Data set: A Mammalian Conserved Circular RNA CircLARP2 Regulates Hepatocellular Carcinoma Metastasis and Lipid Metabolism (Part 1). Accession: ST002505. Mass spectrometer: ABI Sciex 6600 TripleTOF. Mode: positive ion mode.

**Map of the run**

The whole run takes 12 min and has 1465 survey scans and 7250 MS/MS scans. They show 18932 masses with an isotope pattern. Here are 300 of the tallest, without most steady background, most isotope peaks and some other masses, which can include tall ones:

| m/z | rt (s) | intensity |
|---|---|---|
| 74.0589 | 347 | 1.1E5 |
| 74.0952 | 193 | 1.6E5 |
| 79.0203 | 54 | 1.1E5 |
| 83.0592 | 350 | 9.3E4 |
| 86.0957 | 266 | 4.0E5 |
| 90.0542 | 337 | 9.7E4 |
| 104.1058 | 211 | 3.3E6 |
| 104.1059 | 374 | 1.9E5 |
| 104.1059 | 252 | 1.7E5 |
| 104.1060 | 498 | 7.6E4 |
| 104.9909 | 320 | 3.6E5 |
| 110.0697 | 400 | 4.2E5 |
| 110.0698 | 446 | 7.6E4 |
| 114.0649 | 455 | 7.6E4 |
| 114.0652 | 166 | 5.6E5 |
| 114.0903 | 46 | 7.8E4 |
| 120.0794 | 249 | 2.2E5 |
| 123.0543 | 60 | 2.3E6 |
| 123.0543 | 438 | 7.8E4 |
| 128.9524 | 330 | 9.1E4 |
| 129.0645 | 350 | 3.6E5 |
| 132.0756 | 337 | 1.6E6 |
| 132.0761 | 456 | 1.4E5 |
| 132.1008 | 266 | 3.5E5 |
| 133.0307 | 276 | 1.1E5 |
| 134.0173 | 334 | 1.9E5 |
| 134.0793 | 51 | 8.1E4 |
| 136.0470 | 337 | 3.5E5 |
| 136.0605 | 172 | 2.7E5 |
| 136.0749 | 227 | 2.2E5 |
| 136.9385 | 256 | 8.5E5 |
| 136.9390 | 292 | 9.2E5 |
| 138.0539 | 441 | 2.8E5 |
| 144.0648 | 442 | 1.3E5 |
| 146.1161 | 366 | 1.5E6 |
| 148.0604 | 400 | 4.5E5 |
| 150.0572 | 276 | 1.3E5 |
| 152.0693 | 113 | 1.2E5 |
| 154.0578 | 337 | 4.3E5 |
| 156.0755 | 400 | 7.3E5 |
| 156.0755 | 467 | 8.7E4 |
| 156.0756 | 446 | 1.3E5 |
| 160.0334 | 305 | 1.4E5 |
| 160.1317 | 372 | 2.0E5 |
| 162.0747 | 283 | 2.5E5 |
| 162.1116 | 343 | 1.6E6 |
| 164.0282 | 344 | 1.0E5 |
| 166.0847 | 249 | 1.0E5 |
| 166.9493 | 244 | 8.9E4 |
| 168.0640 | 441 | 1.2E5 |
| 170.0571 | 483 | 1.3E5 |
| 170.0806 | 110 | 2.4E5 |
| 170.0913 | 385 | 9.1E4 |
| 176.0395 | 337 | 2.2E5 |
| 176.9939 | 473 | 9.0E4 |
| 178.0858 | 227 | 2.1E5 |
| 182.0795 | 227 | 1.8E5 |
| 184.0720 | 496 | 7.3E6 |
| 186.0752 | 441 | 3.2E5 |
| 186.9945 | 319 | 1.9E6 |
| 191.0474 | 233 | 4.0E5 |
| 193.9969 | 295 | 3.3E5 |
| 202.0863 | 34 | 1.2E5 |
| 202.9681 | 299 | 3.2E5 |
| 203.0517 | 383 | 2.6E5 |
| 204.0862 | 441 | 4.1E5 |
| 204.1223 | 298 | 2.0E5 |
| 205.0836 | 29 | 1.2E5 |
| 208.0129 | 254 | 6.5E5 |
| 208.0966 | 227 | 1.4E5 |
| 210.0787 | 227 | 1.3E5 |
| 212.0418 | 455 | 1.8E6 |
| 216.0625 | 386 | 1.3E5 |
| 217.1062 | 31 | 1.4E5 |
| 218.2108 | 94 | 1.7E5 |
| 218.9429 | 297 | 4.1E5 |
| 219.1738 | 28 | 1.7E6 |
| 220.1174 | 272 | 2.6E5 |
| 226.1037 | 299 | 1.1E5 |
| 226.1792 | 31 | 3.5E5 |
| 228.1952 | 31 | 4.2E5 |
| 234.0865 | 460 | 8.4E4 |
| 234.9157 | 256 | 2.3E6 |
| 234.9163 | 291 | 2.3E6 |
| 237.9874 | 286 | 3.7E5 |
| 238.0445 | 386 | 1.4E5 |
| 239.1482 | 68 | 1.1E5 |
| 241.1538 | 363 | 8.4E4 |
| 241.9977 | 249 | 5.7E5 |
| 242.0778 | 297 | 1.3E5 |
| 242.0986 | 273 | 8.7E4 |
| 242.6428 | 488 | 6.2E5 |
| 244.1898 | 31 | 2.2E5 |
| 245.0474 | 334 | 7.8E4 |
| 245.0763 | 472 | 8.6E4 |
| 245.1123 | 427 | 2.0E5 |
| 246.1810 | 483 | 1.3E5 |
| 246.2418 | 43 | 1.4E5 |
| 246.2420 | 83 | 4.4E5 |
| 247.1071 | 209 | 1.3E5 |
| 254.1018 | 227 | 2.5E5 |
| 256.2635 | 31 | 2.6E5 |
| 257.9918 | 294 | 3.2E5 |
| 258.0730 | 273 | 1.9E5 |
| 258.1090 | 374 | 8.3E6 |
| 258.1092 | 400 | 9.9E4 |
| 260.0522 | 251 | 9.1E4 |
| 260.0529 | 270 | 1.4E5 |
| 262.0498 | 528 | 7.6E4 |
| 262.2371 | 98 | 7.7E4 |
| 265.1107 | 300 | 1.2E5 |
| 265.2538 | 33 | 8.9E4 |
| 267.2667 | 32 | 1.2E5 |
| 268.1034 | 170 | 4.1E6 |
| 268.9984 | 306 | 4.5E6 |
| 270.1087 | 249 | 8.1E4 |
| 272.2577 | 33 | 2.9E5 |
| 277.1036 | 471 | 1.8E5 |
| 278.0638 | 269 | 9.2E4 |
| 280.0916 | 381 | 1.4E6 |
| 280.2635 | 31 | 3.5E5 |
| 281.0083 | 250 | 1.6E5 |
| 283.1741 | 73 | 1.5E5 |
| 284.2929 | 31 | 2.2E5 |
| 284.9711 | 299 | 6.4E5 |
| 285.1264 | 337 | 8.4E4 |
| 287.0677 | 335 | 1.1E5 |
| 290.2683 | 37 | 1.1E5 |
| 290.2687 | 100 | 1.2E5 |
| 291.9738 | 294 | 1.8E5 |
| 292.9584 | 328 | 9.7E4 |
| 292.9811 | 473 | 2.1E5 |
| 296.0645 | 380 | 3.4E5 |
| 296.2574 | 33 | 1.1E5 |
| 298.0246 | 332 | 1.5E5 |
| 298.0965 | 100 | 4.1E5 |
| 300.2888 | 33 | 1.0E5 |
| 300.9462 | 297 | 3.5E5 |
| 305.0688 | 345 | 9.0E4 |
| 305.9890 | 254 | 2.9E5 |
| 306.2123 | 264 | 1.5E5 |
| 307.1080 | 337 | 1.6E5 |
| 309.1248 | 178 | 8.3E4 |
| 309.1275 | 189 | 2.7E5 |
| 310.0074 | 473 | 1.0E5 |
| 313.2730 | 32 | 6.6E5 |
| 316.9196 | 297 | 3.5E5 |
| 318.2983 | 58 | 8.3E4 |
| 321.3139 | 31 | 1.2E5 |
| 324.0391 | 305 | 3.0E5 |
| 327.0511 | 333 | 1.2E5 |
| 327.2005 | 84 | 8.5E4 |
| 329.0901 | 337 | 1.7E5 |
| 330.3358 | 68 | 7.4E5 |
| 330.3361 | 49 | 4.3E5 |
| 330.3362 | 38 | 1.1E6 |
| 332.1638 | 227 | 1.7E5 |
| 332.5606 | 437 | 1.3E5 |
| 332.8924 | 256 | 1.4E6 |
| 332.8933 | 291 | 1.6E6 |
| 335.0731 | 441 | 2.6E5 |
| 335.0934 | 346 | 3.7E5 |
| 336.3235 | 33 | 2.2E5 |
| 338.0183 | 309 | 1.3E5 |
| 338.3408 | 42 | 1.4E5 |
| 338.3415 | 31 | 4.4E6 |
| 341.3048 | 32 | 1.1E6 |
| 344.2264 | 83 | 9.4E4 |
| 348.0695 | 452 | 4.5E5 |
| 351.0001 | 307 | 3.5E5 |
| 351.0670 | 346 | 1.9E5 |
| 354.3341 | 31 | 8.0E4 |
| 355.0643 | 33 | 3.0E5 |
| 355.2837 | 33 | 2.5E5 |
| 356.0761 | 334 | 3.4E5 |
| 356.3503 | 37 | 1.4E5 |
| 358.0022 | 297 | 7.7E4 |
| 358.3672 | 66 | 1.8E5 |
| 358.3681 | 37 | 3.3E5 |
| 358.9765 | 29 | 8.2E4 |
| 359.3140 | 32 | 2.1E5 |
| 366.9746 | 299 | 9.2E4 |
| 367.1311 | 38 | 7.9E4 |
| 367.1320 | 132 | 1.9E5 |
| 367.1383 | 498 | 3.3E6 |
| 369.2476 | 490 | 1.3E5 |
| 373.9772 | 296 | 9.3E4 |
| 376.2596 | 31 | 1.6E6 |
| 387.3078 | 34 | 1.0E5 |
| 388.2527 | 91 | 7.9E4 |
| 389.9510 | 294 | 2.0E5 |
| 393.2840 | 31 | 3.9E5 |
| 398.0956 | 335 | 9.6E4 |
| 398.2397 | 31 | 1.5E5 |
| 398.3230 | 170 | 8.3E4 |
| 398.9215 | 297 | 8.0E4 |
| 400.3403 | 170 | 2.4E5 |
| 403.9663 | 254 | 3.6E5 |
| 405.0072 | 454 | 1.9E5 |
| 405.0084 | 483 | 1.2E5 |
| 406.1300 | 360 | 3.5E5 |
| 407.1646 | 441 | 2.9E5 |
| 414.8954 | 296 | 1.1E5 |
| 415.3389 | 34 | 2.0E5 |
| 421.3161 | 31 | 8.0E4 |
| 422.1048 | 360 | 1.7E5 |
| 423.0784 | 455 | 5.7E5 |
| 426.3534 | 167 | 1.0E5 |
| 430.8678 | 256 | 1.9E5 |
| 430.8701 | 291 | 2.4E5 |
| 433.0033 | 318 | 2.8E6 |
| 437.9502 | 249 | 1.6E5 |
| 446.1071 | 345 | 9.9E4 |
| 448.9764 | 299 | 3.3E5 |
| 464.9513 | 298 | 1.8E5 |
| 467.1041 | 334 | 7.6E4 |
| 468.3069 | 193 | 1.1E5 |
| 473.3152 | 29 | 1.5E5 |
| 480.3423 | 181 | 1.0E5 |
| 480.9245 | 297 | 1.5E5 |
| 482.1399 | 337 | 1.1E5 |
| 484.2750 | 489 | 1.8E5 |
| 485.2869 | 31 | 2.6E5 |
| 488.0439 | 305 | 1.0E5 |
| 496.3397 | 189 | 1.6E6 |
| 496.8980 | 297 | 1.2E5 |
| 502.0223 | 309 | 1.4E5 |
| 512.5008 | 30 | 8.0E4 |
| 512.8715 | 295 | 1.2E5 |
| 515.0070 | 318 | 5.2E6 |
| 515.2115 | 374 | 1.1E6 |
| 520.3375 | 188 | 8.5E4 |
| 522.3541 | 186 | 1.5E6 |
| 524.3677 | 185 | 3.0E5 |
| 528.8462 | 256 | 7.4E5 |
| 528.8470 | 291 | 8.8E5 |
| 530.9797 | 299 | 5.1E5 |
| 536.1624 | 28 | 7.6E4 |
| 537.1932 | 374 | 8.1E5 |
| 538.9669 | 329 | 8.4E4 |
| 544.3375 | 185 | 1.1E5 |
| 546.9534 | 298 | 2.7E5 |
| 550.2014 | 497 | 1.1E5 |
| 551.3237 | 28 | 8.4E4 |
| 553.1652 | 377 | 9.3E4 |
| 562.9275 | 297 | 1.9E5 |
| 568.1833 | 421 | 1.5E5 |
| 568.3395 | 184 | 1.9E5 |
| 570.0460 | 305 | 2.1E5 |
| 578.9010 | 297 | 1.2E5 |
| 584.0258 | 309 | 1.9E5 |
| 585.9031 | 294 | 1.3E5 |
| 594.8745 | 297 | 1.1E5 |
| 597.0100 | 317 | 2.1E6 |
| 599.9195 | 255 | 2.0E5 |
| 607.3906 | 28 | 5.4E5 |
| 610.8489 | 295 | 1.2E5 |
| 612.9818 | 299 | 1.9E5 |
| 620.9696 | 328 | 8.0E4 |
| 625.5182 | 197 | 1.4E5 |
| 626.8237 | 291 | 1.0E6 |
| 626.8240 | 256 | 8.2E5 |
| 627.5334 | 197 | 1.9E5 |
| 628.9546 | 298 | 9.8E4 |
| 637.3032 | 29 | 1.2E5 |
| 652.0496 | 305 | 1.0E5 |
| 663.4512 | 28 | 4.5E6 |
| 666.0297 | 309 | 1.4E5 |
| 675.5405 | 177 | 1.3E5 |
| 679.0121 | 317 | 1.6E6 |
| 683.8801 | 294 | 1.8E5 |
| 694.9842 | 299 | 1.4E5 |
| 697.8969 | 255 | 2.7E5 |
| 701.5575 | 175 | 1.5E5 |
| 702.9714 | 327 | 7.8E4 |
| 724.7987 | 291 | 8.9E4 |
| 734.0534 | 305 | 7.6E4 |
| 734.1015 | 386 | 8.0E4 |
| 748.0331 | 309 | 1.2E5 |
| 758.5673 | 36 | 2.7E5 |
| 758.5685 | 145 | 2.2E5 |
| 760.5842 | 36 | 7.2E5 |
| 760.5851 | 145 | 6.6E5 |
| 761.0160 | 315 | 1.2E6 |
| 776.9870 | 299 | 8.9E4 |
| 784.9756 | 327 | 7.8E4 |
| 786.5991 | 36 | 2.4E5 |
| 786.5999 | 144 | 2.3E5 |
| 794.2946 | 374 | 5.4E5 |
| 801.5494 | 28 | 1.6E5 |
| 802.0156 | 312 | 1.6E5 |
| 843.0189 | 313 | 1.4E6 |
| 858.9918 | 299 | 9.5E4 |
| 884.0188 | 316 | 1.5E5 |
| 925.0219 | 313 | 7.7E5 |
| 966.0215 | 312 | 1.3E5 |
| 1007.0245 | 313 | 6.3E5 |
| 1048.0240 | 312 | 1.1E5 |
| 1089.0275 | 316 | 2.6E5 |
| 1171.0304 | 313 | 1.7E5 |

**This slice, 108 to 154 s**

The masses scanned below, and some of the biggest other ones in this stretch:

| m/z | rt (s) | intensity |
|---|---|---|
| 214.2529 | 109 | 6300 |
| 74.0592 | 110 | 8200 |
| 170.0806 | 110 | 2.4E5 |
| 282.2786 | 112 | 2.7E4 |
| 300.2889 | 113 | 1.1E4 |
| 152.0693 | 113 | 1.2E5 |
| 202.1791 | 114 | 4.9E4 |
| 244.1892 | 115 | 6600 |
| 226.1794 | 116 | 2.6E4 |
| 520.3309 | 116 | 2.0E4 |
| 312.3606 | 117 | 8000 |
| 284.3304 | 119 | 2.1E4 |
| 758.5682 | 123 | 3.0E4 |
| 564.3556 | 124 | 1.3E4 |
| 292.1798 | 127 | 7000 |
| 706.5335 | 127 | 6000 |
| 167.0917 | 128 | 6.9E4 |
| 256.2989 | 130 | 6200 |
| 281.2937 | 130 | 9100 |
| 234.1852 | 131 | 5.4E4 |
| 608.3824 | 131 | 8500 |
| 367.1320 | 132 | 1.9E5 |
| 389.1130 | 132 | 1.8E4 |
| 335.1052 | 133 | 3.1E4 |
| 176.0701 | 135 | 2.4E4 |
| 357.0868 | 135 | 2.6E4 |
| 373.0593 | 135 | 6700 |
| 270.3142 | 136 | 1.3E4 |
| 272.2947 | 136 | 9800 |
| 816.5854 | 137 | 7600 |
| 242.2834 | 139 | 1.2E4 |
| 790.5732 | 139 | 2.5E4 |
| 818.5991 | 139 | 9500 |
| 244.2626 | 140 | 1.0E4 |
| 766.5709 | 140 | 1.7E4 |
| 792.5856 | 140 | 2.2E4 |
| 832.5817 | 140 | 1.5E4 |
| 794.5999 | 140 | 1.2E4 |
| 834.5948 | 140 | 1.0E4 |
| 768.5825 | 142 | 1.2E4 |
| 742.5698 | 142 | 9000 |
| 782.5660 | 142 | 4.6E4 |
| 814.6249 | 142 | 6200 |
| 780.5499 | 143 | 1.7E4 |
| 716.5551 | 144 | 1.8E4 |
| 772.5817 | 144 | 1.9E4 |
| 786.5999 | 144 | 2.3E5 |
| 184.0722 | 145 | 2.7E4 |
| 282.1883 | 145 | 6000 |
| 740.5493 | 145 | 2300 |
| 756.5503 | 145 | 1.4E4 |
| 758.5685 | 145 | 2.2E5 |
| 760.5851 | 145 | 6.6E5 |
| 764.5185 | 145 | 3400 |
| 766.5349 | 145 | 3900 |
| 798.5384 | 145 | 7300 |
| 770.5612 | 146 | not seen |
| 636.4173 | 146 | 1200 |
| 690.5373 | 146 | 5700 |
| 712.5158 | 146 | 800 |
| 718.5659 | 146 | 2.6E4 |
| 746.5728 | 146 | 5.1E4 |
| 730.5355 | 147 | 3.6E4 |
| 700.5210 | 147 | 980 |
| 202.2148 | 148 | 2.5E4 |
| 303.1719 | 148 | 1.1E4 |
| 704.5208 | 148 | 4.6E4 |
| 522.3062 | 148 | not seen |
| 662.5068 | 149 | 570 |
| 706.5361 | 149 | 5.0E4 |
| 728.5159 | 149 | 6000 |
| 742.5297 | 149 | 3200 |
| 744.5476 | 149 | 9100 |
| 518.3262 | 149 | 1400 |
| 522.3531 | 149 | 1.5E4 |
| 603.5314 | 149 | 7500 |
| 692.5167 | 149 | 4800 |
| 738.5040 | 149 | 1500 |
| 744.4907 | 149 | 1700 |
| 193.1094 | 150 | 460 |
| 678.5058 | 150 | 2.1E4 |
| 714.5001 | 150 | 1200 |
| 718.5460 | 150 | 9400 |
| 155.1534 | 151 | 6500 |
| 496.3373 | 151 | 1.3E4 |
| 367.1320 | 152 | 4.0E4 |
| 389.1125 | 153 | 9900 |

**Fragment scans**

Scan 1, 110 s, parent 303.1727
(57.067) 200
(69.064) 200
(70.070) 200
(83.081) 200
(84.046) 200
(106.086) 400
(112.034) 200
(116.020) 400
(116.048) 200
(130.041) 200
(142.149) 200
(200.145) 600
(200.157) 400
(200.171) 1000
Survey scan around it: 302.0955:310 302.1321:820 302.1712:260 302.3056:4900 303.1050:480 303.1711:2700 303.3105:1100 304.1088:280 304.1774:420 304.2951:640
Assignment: Small ions: 106.086 C4H12NO2+, 84.046 C4H6NO+. No formula scored well. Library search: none.

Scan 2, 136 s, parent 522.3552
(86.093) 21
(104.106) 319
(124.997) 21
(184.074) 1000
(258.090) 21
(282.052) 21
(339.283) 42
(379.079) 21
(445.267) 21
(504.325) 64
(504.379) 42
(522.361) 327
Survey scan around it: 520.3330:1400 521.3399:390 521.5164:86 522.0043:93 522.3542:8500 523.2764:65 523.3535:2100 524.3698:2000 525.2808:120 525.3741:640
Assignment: Fragments are those of a lysophosphatidylcholine. Mass fits LPC 18:1, C26H52NO7P, as [M+H]+.

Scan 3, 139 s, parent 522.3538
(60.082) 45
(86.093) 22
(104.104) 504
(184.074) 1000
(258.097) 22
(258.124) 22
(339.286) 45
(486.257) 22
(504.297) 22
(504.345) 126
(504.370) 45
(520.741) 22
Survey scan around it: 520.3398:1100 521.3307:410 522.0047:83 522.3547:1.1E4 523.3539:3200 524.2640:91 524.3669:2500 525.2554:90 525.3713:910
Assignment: Composition C26H53NO7P+; not identified further. Estimated probability 1.00. Likely class: Glycerophospholipids.

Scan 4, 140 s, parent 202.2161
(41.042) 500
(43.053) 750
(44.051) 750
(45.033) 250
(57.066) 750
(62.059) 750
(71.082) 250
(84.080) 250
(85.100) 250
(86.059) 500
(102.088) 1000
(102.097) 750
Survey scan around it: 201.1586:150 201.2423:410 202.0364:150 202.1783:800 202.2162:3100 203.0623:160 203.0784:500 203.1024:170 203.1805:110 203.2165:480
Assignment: Small ions: 85.100 C6H13+, 62.059 C2H8NO+, 45.033 C2H5O+, 43.053 C3H7+. No formula scored well. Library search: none.

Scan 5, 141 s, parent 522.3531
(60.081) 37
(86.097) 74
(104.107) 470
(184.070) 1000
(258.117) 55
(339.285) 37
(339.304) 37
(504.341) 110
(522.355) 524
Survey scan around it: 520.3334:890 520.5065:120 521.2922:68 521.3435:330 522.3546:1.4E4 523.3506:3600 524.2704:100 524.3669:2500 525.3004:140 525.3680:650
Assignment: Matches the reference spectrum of LPC 18:1: C26H52NO7P, ion [M+H]+.

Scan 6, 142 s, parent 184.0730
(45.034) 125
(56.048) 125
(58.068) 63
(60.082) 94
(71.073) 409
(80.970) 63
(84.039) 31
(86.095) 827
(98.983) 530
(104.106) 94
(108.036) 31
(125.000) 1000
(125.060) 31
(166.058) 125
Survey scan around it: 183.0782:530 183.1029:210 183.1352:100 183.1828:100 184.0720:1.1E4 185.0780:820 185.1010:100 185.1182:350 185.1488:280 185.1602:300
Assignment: Composition C5H15NO4P+; not identified further. May be an in-source fragment. Estimated probability 1.00.

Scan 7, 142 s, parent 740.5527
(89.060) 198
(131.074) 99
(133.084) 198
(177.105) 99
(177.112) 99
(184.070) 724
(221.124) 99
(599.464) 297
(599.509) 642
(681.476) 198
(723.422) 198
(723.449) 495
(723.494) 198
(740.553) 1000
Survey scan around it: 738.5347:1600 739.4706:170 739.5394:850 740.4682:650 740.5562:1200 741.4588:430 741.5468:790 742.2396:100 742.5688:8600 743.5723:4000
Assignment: Composition C40H80NNaO7P+; not identified further. Estimated probability 0.98. Likely class: Glycerophospholipids. Another ion of the same compound would help confirm this.

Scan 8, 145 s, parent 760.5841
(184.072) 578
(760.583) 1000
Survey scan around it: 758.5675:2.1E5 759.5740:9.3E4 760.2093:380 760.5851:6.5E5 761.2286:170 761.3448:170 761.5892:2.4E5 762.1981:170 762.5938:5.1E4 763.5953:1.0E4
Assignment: A weak lead: PC 34:1, C42H82NO8P, [M+H]+. Another ion of the same compound would help confirm this. Estimated probability 0.67.

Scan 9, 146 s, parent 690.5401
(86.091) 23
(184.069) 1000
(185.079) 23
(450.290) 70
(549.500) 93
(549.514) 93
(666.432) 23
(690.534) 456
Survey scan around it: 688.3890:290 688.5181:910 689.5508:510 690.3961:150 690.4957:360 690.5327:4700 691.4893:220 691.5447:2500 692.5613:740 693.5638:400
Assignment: Composition C38H77NO7P+; not identified further. This scan alone may not settle the call. Some main peaks are unassigned, so the spectrum may be mixed.

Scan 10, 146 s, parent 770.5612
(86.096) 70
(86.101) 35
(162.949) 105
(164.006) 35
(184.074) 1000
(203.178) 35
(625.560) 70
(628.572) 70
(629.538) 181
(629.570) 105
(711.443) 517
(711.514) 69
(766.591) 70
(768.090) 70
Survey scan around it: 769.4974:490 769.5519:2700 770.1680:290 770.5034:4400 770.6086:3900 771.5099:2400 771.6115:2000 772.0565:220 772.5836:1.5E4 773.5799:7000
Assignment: Precursor loses C2H8NO4P to 629.538. Small ions: 86.096 C5H12N+. No formula scored well. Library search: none.

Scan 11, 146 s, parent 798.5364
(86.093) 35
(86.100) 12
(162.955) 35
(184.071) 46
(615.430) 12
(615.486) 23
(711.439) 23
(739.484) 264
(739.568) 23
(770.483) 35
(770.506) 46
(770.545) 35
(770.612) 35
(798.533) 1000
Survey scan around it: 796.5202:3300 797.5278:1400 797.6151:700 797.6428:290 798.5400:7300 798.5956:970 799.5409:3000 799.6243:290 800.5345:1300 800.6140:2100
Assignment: Appears at about the same time as scan 8, and together they fit one molecule, C42H82NO8P, as [M+H]+ there and [M+K]+ here. From this scan alone: Precursor loses CO to 770.545, C2H4 to 770.506. A weak lead: PE O-40:7, C45H78NO7P, [M+Na]+. Another ion of the same compound would help confirm this. Estimated probability 0.62.

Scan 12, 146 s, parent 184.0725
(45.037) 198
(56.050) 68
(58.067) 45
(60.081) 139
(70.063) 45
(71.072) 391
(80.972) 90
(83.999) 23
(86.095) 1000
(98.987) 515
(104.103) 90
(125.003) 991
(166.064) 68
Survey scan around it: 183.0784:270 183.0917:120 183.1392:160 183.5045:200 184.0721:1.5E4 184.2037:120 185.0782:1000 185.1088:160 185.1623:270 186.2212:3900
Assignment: [M+H]+ of Phosphocholine (C5H14NO4P); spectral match. C[N+](C)(C)CCOP(=O)([O-])O. Compound class: Organic nitrogen compounds > Organonitrogen compounds.

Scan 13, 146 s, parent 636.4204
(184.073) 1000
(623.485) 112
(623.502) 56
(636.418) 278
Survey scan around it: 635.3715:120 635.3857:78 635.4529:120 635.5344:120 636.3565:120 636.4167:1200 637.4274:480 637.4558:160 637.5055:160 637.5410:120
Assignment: Ion C32H63NO9P+, likely [M+H]+ of C32H62NO9P; structure open. This scan alone may not settle the call. Estimated probability 0.79.

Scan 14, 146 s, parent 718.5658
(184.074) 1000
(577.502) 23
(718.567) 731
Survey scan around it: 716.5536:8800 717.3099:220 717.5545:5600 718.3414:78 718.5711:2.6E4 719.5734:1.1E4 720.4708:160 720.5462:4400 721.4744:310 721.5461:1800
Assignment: Ion C40H81NO7P+, likely [M+H]+ of C40H80NO7P; structure open. Estimated probability 0.98. Likely class: Glycerophospholipids.

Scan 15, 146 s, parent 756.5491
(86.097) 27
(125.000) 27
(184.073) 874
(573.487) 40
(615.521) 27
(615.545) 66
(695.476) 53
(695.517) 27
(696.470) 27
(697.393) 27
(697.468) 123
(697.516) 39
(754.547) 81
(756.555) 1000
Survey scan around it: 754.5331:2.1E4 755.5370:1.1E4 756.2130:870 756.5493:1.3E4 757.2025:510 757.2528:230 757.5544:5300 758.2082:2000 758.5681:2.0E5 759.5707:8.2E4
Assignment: Fragments are those of a phosphatidylcholine. Mass fits PC 34:3, C42H78NO8P, as [M+H]+.

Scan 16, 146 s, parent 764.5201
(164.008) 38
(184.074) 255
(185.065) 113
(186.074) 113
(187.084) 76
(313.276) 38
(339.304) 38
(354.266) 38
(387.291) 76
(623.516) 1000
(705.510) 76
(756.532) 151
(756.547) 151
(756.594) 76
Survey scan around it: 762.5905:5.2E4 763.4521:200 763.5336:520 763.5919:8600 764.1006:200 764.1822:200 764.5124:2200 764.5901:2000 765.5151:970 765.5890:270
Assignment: A weak lead: PE 36:3, C41H76NO8P, [M+Na]+. Another ion of the same compound would help confirm this. Estimated probability 0.68.

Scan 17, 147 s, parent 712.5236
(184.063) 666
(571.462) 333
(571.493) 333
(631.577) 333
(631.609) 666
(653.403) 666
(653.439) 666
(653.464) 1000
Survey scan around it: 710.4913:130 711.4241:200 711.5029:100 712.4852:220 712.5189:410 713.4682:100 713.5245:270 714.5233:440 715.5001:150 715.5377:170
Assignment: Best ion formula, uncertain: C40H75NO7P+. Another ion of the same compound would help confirm this.

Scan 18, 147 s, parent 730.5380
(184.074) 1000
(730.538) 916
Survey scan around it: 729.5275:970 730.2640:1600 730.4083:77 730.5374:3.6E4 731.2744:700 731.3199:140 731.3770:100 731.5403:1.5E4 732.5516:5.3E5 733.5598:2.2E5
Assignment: phosphatidylcholine; PC 32:2; C40H76NO8P; [M+H]+.

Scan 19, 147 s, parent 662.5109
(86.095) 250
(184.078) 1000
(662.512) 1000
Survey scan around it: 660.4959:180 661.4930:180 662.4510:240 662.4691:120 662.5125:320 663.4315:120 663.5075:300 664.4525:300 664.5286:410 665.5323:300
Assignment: Best ion formula, uncertain: C36H73NO7P+. This scan alone may not settle the call. The spectrum may be mixed.

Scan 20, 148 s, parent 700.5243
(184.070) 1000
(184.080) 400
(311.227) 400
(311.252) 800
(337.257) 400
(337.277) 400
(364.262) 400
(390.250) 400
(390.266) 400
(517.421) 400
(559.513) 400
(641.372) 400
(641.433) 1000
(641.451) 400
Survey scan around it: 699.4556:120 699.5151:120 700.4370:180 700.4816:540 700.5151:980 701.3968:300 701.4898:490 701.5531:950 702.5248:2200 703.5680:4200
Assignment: Precursor loses C3H9N to 641.451. Best ion formula, uncertain: C39H75NO7P+. This scan alone may not settle the call.

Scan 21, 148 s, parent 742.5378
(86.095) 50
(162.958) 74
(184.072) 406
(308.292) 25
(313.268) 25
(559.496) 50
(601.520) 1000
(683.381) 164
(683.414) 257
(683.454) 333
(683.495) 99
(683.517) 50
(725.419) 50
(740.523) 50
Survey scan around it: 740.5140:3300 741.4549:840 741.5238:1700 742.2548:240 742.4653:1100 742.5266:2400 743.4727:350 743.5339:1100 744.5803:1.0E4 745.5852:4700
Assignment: Composition C41H77NO8P+; not identified further. Estimated probability 0.97.

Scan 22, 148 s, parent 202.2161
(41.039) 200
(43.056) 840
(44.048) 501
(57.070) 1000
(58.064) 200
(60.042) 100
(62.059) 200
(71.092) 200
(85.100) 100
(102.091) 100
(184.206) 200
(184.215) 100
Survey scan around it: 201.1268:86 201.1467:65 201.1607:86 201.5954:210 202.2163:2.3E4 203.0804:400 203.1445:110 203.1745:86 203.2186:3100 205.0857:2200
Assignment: Ion C12H28NO+, likely [M+H]+ of C12H27NO; structure open. Estimated probability 0.97. Likely class: Organonitrogen compounds.

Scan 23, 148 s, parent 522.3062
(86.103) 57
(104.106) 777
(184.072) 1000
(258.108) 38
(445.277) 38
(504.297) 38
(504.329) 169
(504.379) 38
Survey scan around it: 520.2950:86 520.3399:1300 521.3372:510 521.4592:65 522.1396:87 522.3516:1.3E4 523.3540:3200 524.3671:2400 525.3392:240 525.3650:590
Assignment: Small ions: 104.106 C5H14NO+. Candidate ion formulas, none certain: C28H44NO8+ 0.54. If right, neutral C28H43NO8, [M+H]+. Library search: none.

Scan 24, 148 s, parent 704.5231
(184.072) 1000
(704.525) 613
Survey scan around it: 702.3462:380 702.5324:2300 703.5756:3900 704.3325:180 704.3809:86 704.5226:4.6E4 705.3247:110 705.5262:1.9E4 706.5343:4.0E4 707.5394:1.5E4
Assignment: Ion C38H75NO8P+, likely [M+H]+ of C38H74NO8P; structure open. Estimated probability 1.00. Likely class: Glycerophospholipids.

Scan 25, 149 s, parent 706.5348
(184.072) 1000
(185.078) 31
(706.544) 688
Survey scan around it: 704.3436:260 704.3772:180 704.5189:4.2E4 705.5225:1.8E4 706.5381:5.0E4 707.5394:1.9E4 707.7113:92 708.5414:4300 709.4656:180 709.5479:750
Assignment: Ion C38H77NO8P+, likely [M+H]+ of C38H76NO8P; structure open. Estimated probability 0.97. Likely class: Glycerophospholipids.

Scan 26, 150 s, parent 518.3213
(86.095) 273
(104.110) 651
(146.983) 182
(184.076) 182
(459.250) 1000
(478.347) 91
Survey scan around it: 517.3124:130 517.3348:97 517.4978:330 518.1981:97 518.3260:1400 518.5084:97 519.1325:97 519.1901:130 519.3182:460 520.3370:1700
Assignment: Precursor loses C3H9N to 459.250. Probably LPC 16:0, C24H50NO7P, as [M+Na]+. Estimated probability 0.72.

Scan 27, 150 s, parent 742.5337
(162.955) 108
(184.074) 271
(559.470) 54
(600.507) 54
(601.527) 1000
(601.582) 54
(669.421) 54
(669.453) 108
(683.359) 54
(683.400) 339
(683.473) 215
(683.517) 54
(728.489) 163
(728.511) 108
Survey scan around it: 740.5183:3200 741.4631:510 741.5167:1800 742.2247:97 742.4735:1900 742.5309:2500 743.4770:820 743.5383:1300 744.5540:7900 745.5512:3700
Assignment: Best ion formula, uncertain: C41H77NO8P+.

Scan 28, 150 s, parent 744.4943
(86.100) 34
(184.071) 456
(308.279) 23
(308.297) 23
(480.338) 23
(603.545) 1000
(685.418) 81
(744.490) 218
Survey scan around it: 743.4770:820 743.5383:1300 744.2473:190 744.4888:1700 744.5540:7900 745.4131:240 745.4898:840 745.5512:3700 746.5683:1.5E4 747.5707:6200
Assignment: Elutes with scan 25, and together they fit one molecule, C38H76NO8P, as [M+H]+ there and [M+K]+ here. A weak lead: PC 30:0, C38H76NO8P, [M+K]+. Another ion of the same compound would help confirm this. Estimated probability 0.70. The spectrum may be mixed.

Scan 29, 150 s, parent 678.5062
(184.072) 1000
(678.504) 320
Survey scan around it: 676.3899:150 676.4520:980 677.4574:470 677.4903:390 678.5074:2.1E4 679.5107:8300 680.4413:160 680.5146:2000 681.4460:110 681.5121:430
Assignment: Ion C36H73NO8P+, likely [M+H]+ of C36H72NO8P; structure open. Estimated probability 1.00. Likely class: Glycerophospholipids.

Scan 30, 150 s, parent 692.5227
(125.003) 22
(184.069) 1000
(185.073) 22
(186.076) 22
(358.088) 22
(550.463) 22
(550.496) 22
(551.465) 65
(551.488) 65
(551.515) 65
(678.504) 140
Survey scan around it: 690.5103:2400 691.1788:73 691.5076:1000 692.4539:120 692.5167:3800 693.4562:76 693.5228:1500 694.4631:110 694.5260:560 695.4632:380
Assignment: Composition C37H75NO8P+; not identified further. Some main peaks are unassigned, so the spectrum may be mixed.

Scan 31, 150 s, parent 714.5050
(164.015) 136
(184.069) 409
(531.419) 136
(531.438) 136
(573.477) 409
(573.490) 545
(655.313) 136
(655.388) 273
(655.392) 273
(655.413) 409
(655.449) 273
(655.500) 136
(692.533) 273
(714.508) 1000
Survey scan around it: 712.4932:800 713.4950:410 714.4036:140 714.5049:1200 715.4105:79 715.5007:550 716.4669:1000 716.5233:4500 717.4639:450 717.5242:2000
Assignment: Composition C37H74NNaO8P+; not identified further. Estimated probability 0.97. Likely class: Glycerophospholipids. Another ion of the same compound would help confirm this.

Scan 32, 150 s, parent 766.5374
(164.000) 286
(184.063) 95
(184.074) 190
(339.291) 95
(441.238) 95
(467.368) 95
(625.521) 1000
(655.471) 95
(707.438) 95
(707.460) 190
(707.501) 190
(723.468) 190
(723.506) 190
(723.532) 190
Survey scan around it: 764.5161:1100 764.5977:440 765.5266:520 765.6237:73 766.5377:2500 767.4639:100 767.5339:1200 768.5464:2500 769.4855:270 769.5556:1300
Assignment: Composition C43H77NO8P+; not identified further. Estimated probability 1.00. Likely class: Glycerophospholipids.

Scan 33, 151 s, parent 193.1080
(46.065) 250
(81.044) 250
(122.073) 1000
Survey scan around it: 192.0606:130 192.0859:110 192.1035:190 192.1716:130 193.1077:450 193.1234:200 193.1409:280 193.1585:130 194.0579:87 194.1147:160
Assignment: Best ion formula, uncertain: C9H13N4O+. Estimated probability 0.59. The spectrum may be mixed.

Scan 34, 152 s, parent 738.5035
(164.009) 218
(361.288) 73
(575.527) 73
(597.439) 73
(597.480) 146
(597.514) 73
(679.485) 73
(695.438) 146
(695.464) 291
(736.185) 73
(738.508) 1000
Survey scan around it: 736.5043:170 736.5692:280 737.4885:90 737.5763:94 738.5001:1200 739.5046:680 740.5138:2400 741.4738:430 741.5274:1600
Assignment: Probably PE 34:2, C39H74NO8P, as [M+Na]+. Estimated probability 0.72.

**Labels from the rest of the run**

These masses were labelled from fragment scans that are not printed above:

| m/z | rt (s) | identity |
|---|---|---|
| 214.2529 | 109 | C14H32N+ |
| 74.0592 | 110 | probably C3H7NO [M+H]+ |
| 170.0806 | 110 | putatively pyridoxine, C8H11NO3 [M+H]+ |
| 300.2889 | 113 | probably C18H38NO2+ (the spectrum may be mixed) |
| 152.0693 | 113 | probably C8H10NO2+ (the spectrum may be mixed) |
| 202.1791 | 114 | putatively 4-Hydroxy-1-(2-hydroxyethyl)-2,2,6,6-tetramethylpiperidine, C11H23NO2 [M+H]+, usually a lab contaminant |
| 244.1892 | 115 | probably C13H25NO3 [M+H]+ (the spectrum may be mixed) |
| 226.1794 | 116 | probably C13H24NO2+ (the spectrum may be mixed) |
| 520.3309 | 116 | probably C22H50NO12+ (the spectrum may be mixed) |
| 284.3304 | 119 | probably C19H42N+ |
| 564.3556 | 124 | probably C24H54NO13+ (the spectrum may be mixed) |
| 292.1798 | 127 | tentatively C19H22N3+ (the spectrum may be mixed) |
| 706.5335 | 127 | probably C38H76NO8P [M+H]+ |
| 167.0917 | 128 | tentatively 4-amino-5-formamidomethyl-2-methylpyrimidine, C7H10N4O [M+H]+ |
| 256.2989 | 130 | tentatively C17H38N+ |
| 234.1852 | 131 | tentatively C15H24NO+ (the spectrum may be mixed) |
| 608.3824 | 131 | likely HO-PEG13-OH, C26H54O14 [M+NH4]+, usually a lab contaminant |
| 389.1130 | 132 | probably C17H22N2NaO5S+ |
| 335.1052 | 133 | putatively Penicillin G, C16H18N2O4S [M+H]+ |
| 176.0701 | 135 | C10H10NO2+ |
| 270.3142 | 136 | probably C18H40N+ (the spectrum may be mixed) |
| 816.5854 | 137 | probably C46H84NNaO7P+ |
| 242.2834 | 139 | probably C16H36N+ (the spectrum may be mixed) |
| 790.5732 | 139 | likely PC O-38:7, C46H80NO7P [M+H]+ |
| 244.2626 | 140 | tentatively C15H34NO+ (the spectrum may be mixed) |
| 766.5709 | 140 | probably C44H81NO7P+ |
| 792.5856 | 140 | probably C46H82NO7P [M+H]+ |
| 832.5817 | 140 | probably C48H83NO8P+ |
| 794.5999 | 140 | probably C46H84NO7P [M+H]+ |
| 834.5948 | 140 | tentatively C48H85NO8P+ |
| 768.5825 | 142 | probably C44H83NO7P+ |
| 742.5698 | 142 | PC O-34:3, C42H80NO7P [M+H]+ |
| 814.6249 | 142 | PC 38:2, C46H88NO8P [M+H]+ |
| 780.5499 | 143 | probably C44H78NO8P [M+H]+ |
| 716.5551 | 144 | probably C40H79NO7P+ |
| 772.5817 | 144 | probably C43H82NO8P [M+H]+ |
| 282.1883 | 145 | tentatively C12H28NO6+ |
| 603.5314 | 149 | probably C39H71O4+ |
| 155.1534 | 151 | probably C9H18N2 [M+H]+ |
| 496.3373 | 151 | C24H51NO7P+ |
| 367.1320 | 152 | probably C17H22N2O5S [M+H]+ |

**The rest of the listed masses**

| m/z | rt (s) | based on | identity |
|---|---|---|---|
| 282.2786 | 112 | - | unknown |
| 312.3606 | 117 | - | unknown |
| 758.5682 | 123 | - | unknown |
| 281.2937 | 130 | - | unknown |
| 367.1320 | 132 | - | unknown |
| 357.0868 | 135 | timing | probably [M+Na]+ of the molecule that gives 335.1052 (putatively Penicillin G) |
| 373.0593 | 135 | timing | probably [M+K]+ of the molecule that gives 335.1052 (putatively Penicillin G) |
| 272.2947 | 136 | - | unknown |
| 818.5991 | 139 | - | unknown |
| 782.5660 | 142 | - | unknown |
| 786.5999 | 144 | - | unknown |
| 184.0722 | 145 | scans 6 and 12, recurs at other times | putatively Phosphocholine, C5H14NO4P [M+H]+ (perhaps background, or a peak's tail) |
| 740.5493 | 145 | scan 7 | probably C40H80NNaO7P+ |
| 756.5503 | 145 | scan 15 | PC 34:3, C42H78NO8P [M+H]+ |
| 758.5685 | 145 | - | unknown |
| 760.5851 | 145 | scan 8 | tentatively PC 34:1, C42H82NO8P [M+H]+ |
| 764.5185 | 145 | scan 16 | tentatively PE 36:3, C41H76NO8P [M+Na]+ |
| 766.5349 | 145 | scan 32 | C43H77NO8P+ |
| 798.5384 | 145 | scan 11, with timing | tentatively PE O-40:7, C45H78NO7P [M+Na]+, though it may just be [M+K]+ of the molecule that gives 760.5851 (tentatively PC 34:1) |
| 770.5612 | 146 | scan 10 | unknown |
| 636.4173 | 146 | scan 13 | probably C32H62NO9P [M+H]+ |
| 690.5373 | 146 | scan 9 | probably C38H77NO7P+ (the spectrum may be mixed) |
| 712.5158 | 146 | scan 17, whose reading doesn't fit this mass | unknown |
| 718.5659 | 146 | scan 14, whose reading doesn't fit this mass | unknown |
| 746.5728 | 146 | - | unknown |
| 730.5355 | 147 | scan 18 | PC 32:2, C40H76NO8P [M+H]+ |
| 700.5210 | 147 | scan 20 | tentatively C39H75NO7P+ |
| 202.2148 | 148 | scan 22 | probably C12H27NO [M+H]+ |
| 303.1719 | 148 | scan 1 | unknown |
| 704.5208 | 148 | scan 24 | probably C38H74NO8P [M+H]+ |
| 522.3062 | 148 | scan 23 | unknown |
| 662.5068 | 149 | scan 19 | tentatively C36H73NO7P+ (the spectrum may be mixed) |
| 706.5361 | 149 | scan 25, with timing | probably [M+H]+ of the molecule that gives 744.4907 (tentatively PC 30:0) |
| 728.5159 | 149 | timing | probably [M+Na]+ of the molecule that gives 744.4907 (tentatively PC 30:0) |
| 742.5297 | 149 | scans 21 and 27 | C41H77NO8P+ |
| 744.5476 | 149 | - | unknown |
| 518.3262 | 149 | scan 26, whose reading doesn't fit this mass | unknown |
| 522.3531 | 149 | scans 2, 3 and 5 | LPC 18:1, C26H52NO7P [M+H]+ |
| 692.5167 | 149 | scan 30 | probably C37H75NO8P+ (the spectrum may be mixed) |
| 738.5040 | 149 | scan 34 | likely PE 34:2, C39H74NO8P [M+Na]+ |
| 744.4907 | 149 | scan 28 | tentatively PC 30:0, C38H76NO8P [M+K]+ (the spectrum may be mixed) |
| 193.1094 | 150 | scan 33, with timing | tentatively C9H13N4O+ (the spectrum may be mixed), though it may just be [M+K]+ of the molecule that gives 155.1534 (C9H18N2) |
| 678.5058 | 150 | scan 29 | probably C36H72NO8P [M+H]+ |
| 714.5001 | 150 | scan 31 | probably C37H74NNaO8P+ |
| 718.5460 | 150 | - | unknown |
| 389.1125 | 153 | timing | probably [M+Na]+ of the molecule that gives 367.1320 (C17H22N2O5S) |

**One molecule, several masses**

- At 133 s, 3 masses probably come from one molecule, putatively Penicillin G (C16H18N2O4S): 335.1052 [M+H]+, 357.0868 [M+Na]+ and 373.0593 [M+K]+.
- At 149 s, 3 masses probably come from one molecule, tentatively PC 30:0 (C38H76NO8P): 744.4907 [M+K]+, 706.5361 [M+H]+ and 728.5159 [M+Na]+.
- At 152 s, 2 masses probably come from one molecule, C17H22N2O5S: 367.1320 [M+H]+ and 389.1125 [M+Na]+.